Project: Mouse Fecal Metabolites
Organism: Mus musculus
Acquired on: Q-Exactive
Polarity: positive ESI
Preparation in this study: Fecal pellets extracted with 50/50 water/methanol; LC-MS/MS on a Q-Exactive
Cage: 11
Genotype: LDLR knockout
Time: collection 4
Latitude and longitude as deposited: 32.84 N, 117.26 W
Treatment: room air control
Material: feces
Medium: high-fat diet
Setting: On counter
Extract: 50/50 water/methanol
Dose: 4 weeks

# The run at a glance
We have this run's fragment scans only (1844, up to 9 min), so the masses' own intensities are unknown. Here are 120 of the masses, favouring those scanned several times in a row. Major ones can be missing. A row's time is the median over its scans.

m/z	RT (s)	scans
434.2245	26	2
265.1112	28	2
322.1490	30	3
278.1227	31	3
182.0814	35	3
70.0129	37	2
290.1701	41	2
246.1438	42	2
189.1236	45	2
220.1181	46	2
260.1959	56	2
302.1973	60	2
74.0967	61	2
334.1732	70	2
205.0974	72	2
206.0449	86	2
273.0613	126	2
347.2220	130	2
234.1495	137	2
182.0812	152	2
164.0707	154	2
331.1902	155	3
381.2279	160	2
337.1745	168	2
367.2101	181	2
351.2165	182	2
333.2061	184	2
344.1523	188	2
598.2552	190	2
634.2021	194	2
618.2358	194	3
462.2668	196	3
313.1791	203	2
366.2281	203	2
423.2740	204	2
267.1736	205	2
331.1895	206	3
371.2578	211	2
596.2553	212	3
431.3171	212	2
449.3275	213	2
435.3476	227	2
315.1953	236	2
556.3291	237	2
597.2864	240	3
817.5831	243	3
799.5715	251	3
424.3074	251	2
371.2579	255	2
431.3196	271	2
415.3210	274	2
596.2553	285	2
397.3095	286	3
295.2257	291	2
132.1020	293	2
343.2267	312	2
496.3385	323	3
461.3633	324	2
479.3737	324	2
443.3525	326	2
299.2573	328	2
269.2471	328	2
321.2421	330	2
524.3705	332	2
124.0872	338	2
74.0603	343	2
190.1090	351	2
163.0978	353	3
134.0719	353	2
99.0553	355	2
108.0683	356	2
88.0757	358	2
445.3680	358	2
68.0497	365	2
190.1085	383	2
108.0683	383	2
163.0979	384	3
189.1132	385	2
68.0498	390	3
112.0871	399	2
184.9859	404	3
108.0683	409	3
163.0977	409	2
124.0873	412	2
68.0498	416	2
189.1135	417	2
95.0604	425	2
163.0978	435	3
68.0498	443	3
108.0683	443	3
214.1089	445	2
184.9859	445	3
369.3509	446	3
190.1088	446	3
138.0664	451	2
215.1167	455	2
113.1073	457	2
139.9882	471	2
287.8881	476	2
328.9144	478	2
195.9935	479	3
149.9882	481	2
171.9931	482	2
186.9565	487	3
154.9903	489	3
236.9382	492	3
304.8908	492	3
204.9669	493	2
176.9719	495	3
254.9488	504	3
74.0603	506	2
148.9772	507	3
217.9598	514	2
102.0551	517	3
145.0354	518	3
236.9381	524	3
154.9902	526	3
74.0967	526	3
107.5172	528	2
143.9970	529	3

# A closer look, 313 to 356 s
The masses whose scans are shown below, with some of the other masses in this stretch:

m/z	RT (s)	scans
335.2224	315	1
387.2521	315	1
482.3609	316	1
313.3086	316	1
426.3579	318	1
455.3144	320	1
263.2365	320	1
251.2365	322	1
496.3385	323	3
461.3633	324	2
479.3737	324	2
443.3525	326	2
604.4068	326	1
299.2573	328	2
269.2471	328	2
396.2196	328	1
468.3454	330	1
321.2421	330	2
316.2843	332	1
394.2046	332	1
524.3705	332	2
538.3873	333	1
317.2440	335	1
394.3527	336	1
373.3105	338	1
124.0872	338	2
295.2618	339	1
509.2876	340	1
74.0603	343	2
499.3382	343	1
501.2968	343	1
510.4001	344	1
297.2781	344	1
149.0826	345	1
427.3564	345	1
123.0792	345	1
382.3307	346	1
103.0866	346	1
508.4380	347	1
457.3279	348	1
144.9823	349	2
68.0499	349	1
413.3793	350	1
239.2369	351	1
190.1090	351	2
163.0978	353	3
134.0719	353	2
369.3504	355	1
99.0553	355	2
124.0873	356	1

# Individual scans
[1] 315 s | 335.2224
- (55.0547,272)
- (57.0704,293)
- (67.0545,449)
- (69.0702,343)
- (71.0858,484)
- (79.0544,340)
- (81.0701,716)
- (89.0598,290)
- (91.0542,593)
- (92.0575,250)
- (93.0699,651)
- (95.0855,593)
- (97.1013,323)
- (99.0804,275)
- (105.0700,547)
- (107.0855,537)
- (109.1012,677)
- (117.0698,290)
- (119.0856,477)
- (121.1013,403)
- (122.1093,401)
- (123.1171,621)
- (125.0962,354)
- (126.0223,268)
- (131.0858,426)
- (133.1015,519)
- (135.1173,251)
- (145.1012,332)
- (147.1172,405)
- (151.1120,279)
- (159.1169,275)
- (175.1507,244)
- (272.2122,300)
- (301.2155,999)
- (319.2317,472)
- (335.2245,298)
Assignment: Composition C20H31O4+; not identified further.
Assigned peaks:
55.0547 C4H7+
57.0704 C4H9+
67.0545 C5H7+
69.0702 C5H9+
71.0858 C5H11+
79.0544 C6H7+
81.0701 C6H9+
91.0542 C7H7+
93.0699 C7H9+
95.0855 C7H11+
97.1013 C7H13+
99.0804 C6H11O+
105.0700 C8H9+
107.0855 C8H11+
109.1012 C8H13+
117.0698 C9H9+
119.0856 C9H11+
121.1013 C9H13+
123.1171 C9H15+
125.0962 C8H13O+
131.0858 C10H11+
133.1015 C10H13+
135.1173 C10H15+
145.1012 C11H13+
147.1172 C11H15+
151.1120 C10H15O+
159.1169 C12H15+
272.2122 C19H28O+•
335.2245 precursor

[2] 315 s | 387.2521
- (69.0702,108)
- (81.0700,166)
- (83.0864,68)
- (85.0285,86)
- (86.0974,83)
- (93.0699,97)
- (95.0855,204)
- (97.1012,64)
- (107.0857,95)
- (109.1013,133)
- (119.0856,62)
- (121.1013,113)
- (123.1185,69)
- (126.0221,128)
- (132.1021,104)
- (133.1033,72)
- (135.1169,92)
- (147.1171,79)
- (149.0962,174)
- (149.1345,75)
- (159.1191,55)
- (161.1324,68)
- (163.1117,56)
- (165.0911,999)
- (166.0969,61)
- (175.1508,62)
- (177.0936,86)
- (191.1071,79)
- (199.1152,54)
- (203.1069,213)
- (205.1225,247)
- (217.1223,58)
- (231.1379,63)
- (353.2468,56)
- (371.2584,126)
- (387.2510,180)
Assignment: C24H35O4+; most likely C24H34O4 as [M+H]+. No structure assigned.
Assigned peaks:
69.0702 C5H9+
81.0700 C6H9+
83.0864 C6H11+
85.0285 C4H5O2+
93.0699 C7H9+
95.0855 C7H11+
97.1012 C7H13+
107.0857 C8H11+
109.1013 C8H13+
119.0856 C9H11+
121.1013 C9H13+
135.1169 C10H15+
147.1171 C11H15+
149.0962 C10H13O+
161.1324 C12H17+
163.1117 C11H15O+
165.0911 C10H13O2+
191.1071 C12H15O2+
203.1069 C13H15O2+
205.1225 C13H17O2+
217.1223 C14H17O2+
231.1379 C15H19O2+
387.2510 precursor
Ranked candidates for C24H34O4 [M+H]+:
49% 9'-Carboxy-alpha-tocotrienol, CC(=CCCC1(C)CCc2c(C)c(O)c(C)c(C)c2O1)CCC=C(C)C(=O)O
7% CC(=CCCC1(C)CCc2cc(O)cc(C)c2O1)CCC=C(C)CCC(=O)O
44% other

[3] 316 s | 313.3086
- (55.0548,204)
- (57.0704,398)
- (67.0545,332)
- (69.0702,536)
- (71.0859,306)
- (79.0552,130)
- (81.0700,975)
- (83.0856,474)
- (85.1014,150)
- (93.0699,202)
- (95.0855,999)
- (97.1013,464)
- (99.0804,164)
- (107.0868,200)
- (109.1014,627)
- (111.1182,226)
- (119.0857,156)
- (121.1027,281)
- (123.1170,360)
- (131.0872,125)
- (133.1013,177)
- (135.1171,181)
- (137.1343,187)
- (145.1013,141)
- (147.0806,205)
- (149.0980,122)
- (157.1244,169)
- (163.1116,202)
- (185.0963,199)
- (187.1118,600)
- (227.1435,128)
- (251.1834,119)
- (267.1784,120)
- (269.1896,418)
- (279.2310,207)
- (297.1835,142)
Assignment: C20H41O2+; most likely C20H40O2 as [M+H]+. No structure assigned.
Assigned peaks:
55.0548 C4H7+
57.0704 C4H9+
67.0545 C5H7+
69.0702 C5H9+
71.0859 C5H11+
79.0552 C6H7+
81.0700 C6H9+
83.0856 C6H11+
85.1014 C6H13+
93.0699 C7H9+
95.0855 C7H11+
97.1013 C7H13+
99.0804 C6H11O+
109.1014 C8H13+
123.1170 C9H15+
135.1171 C10H15+

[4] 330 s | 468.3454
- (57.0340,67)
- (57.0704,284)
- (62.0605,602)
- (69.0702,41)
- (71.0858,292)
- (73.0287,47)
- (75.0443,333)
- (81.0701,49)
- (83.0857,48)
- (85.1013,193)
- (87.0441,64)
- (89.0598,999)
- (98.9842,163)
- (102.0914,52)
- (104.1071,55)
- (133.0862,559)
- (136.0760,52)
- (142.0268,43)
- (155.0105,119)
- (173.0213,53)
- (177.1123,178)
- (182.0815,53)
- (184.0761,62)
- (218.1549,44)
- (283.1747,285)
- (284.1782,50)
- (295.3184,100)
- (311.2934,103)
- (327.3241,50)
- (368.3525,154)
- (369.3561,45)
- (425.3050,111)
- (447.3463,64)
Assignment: Tentatively the lipid LPE O-18:0 (C23H50NO6P, [M+H]+).
Assigned peaks:
57.0340 C3H5O+
57.0704 C4H9+
62.0605 C2H8NO+
69.0702 C5H9+
71.0858 C5H11+
73.0287 C3H5O2+
75.0443 C3H7O2+
81.0701 C6H9+
83.0857 C6H11+
85.1013 C6H13+
87.0441 C4H7O2+
98.9842 H4O4P+
102.0914 C5H12NO+
104.1071 C5H14NO+
136.0760 C8H10NO+
142.0268 C2H9NO4P+
155.0105 C3H8O5P+
173.0213 C3H10O6P+
182.0815 C9H12NO3+
218.1549 C14H20NO+
311.2934 C20H39O2+
327.3241 C21H43O2+
368.3525 C23H46NO2+
425.3050 C21H46O6P+

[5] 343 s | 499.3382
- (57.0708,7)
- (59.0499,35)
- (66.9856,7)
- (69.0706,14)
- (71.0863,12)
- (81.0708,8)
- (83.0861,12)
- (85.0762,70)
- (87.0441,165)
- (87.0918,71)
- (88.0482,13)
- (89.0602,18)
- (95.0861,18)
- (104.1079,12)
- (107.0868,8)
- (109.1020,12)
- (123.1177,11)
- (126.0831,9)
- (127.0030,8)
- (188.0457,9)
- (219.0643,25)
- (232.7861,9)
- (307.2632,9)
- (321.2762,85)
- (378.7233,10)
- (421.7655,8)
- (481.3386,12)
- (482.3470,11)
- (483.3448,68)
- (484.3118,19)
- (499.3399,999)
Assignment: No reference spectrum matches. Tentative formulas, best first: C26H47N2O7+ 0.17. Small ions: 123.1177 C9H15+, 109.1020 C8H13+, 104.1079 C5H14NO+, 95.0861 C7H11+, 89.0602 C4H9O2+, 87.0918 C4H11N2+, 87.0441 C4H7O2+, 85.0762 C4H9N2+, 83.0861 C6H11+, 81.0708 C6H9+, 71.0863 C5H11+, 69.0706 C5H9+, 59.0499 C3H7O+.

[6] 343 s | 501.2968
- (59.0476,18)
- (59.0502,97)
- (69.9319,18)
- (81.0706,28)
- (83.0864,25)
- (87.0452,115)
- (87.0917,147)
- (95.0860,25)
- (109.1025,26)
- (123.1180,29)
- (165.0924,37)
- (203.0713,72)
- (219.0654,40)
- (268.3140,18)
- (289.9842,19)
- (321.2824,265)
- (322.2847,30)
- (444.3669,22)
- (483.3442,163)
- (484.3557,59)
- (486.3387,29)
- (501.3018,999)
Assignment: Ion formula probably C24H47NaO7P+. This ion alone may not settle the call.

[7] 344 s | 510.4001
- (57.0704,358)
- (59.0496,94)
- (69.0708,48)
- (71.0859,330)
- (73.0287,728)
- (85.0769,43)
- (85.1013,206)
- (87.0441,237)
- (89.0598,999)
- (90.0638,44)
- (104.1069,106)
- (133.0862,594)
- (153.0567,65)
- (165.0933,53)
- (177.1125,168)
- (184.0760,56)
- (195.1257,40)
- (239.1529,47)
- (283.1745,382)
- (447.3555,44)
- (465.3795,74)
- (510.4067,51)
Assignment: C26H56NO8+; most likely C26H52O8 as [M+NH4]+. No structure assigned.
Assigned peaks:
57.0704 C4H9+
59.0496 C3H7O+
69.0708 C5H9+
71.0859 C5H11+
73.0287 C3H5O2+
85.1013 C6H13+
87.0441 C4H7O2+
89.0598 C4H9O2+
133.0862 C6H13O3+
177.1125 C8H17O4+
283.1745 C12H27O7+
465.3795 C25H53O7+

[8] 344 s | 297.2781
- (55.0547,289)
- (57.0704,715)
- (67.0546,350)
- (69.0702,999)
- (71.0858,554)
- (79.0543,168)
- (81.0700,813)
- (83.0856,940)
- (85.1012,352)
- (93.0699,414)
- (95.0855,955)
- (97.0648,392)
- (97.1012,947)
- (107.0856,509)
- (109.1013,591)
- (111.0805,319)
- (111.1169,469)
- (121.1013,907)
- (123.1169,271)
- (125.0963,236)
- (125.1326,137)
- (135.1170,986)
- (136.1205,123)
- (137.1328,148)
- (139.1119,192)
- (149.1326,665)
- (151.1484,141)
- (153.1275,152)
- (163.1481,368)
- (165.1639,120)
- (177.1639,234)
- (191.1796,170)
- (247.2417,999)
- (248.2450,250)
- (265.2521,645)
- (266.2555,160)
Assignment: Tentatively the lipid FA 18:1 methyl ester (C19H36O2, [M+H]+).
Assigned peaks:
55.0547 C4H7+
57.0704 C4H9+
67.0546 C5H7+
69.0702 C5H9+
71.0858 C5H11+
79.0543 C6H7+
81.0700 C6H9+
83.0856 C6H11+
85.1012 C6H13+
93.0699 C7H9+
95.0855 C7H11+
97.0648 C6H9O+
97.1012 C7H13+
107.0856 C8H11+
109.1013 C8H13+
111.0805 C7H11O+
111.1169 C8H15+
121.1013 C9H13+
123.1169 C9H15+
125.0963 C8H13O+
125.1326 C9H17+
135.1170 C10H15+
137.1328 C10H17+
139.1119 C9H15O+
149.1326 C11H17+
151.1484 C11H19+
153.1275 C10H17O+
163.1481 C12H19+
165.1639 C12H21+
247.2417 C18H31+
265.2521 C18H33O+

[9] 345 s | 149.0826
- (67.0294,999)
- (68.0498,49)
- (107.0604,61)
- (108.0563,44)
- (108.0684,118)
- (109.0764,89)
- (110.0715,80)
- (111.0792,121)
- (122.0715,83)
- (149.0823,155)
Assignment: C7H9N4+; most likely C7H8N4 as [M+H]+. No structure assigned.
Assigned peaks:
67.0294 C3H3N2+
68.0498 C4H6N+
107.0604 C6H7N2+
108.0563 C5H6N3+
108.0684 C6H8N2+•
109.0764 C6H9N2+
110.0715 C5H8N3+
122.0715 C6H8N3+
149.0823 precursor
Ranked candidates for C7H8N4 [M+H]+:
22% (2,6-dimethylpyrimidin-4-yl)cyanamide, Cc1cc(NC#N)nc(C)n1
14% (4,6-Dimethylpyrimidin-2-yl)cyanamide, Cc1cc(C)nc(NC#N)n1
10% 5,7-dimethyl-[1,2,4]triazolo[1,5-a]pyrimidine, Cc1cc(C)n2ncnc2n1
54% other

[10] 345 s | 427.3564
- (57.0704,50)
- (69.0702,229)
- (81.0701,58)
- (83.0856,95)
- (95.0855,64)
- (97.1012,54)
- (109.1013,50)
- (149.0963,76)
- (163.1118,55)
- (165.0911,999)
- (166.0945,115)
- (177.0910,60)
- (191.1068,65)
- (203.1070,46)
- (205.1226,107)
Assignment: C29H47O2+; most likely C29H46O2 as [M+H]+. No structure assigned.
Assigned peaks:
57.0704 C4H9+
69.0702 C5H9+
81.0701 C6H9+
83.0856 C6H11+
95.0855 C7H11+
97.1012 C7H13+
109.1013 C8H13+
149.0963 C10H13O+
163.1118 C11H15O+
165.0911 C10H13O2+
177.0910 C11H13O2+
191.1068 C12H15O2+
203.1070 C13H15O2+
205.1226 C13H17O2+
Ranked candidates for C29H46O2 [M+H]+:
49% CC(C)=CCCC(C)=CCCC(C)CCCC1(C)CCc2c(C)c(O)c(C)c(C)c2O1
51% other

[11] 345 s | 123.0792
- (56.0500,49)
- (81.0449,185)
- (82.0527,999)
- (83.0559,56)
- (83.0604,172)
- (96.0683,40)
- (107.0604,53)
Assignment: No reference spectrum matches. Formula: undetermined. Small ions: 107.0604 C6H7N2+, 83.0604 C4H7N2+, 81.0449 C4H5N2+.

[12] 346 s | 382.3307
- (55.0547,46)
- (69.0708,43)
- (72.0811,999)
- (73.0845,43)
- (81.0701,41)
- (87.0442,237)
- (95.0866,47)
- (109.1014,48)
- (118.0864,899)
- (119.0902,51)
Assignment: Tentatively the lipid FA 18:1 amide of valine (C23H43NO3, [M+H]+).
Assigned peaks:
55.0547 C4H7+
69.0708 C5H9+
72.0811 C4H10N+
81.0701 C6H9+
87.0442 C4H7O2+
95.0866 C7H11+
109.1014 C8H13+
118.0864 C5H12NO2+

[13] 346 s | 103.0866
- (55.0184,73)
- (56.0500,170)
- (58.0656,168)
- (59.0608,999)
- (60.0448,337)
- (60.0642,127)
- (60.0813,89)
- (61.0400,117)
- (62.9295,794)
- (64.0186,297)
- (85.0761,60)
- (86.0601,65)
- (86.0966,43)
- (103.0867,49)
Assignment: C4H11N2O+; most likely C4H10N2O as [M+H]+. No structure assigned.
Assigned peaks:
55.0184 C3H3O+
56.0500 C3H6N+
58.0656 C3H8N+
59.0608 C2H7N2+
60.0448 C2H6NO+
60.0813 C3H10N+
85.0761 C4H9N2+
86.0601 C4H8NO+
103.0867 precursor

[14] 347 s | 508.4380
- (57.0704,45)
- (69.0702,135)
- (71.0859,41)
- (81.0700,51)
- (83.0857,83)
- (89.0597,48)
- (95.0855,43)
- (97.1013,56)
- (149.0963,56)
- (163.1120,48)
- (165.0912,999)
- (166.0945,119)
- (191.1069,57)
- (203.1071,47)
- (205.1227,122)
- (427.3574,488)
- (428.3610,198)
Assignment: Ion formula probably C31H58NO4+.
Assigned peaks:
57.0704 C4H9+
69.0702 C5H9+
71.0859 C5H11+
81.0700 C6H9+
83.0857 C6H11+
95.0855 C7H11+
97.1013 C7H13+
149.0963 C10H13O+
163.1120 C11H15O+
165.0912 C10H13O2+
191.1069 C12H15O2+
203.1071 C13H15O2+
205.1227 C13H17O2+
427.3574 C29H47O2+

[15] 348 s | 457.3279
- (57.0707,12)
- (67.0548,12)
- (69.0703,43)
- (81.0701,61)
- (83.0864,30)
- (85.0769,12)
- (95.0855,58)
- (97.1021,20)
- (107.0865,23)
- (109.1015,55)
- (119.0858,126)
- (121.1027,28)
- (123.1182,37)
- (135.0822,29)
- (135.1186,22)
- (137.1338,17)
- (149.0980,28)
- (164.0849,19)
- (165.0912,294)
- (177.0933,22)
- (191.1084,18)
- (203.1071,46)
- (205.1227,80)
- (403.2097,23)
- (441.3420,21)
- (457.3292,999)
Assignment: [M+H]+ of C29H44O4; a weak lead is CC(=CCCC(C)=CCCC1(C)CCc2c(C)c(O)c(C)c(C)c2O1)CCC=C(CO)CO or something close to it.
Assigned peaks:
57.0707 C4H9+
67.0548 C5H7+
69.0703 C5H9+
81.0701 C6H9+
83.0864 C6H11+
95.0855 C7H11+
97.1021 C7H13+
107.0865 C8H11+
109.1015 C8H13+
119.0858 C9H11+
165.0912 C10H13O2+
203.1071 C13H15O2+
205.1227 C13H17O2+
457.3292 precursor
Ranked candidates for C29H44O4 [M+H]+:
15% CC(=CCCC(C)=CCCC1(C)CCc2c(C)c(O)c(C)c(C)c2O1)CCC=C(CO)CO
5% CC(=CCCC1(C)CCc2c(C)c(O)c(C)c(C)c2O1)CCC=C(C)CCCC(C)C(=O)O (in silico)
80% other

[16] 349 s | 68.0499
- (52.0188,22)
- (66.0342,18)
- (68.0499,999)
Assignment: C4H6N+; most likely C4H5N as [M+H]+. No structure assigned.
Assigned peaks:
52.0188 C3H2N+
68.0499 precursor
Ranked candidates for C4H5N [M+H]+:
24% Pyrrole, c1cc[nH]c1
76% other

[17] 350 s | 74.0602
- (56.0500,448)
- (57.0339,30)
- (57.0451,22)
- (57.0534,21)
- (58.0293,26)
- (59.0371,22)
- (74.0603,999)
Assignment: Composition C3H8NO+; not identified further. May be an in-source fragment.
Assigned peaks:
56.0500 C3H6N+
57.0339 C3H5O+
58.0293 C2H4NO+
74.0603 precursor

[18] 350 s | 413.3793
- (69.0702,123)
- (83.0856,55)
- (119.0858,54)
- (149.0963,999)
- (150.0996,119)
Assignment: C29H49O+; most likely C29H48O as [M+H]+. No structure assigned.
Assigned peaks:
69.0702 C5H9+
83.0856 C6H11+
119.0858 C9H11+
149.0963 C10H13O+
Ranked candidates for C29H48O [M+H]+:
10% CC(C)=CCCC(C)CCCC(C)CCCC1(C)CCc2c(C)cc(C)c(C)c2O1 (in silico)
90% other

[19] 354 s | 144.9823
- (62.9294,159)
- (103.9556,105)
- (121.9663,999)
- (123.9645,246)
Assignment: Reads as inorganic or metal-containing ion.

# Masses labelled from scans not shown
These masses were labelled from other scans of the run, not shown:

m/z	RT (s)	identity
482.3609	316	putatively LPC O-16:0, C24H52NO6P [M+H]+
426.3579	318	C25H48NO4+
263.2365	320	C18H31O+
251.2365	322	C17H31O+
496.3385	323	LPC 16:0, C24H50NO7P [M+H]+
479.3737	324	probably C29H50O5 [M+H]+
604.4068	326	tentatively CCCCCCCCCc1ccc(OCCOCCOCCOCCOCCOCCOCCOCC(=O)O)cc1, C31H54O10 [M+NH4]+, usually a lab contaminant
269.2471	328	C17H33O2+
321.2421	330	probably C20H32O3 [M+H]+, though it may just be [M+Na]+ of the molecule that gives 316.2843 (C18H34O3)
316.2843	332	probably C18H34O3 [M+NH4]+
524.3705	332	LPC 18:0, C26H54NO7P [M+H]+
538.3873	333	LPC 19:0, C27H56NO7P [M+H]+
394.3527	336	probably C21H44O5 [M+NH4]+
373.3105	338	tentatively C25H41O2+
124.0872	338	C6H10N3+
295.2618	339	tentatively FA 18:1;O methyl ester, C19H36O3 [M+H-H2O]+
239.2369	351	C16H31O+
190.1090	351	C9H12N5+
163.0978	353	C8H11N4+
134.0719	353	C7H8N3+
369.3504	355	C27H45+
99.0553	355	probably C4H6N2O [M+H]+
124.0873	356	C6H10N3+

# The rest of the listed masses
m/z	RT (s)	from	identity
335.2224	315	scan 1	C20H31O4+
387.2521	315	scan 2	probably C24H34O4 [M+H]+
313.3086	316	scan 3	probably C20H40O2 [M+H]+
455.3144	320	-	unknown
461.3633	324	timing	probably [M+H-H2O]+ of the molecule that gives 479.3737 (C29H50O5)
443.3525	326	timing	probably [M+H-2H2O]+ of the molecule that gives 479.3737 (C29H50O5)
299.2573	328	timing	probably [M+H]+ of the molecule that gives 316.2843 (C18H34O3)
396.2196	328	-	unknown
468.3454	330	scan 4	tentatively LPE O-18:0, C23H50NO6P [M+H]+
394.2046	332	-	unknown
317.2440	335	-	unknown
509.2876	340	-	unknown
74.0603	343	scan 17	C3H8NO+
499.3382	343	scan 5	unknown
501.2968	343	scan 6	tentatively C24H47NaO7P+
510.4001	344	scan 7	probably C26H52O8 [M+NH4]+
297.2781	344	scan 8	tentatively FA 18:1 methyl ester, C19H36O2 [M+H]+
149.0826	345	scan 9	probably C7H8N4 [M+H]+
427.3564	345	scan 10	probably C29H46O2 [M+H]+
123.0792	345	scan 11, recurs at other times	unknown (perhaps background, or a peak's tail)
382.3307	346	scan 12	tentatively FA 18:1 amide of valine, C23H43NO3 [M+H]+
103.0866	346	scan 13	probably C4H10N2O [M+H]+
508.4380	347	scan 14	tentatively C31H58NO4+
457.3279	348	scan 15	tentatively CC(=CCCC(C)=CCCC1(C)CCc2c(C)c(O)c(C)c(C)c2O1)CCC=C(CO)CO or an isomer, C29H44O4 [M+H]+
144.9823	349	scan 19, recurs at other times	probably an inorganic or metal-containing ion (perhaps background, or a peak's tail)
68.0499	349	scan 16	probably C4H5N [M+H]+
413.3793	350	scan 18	probably C29H48O [M+H]+

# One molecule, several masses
- At 324 s, 3 masses probably come from one molecule, C29H50O5: 479.3737 [M+H]+, 461.3633 [M+H-H2O]+ and 443.3525 [M+H-2H2O]+.
- At 332 s, 2 masses probably come from one molecule, C18H34O3: 316.2843 [M+NH4]+ and 299.2573 [M+H]+.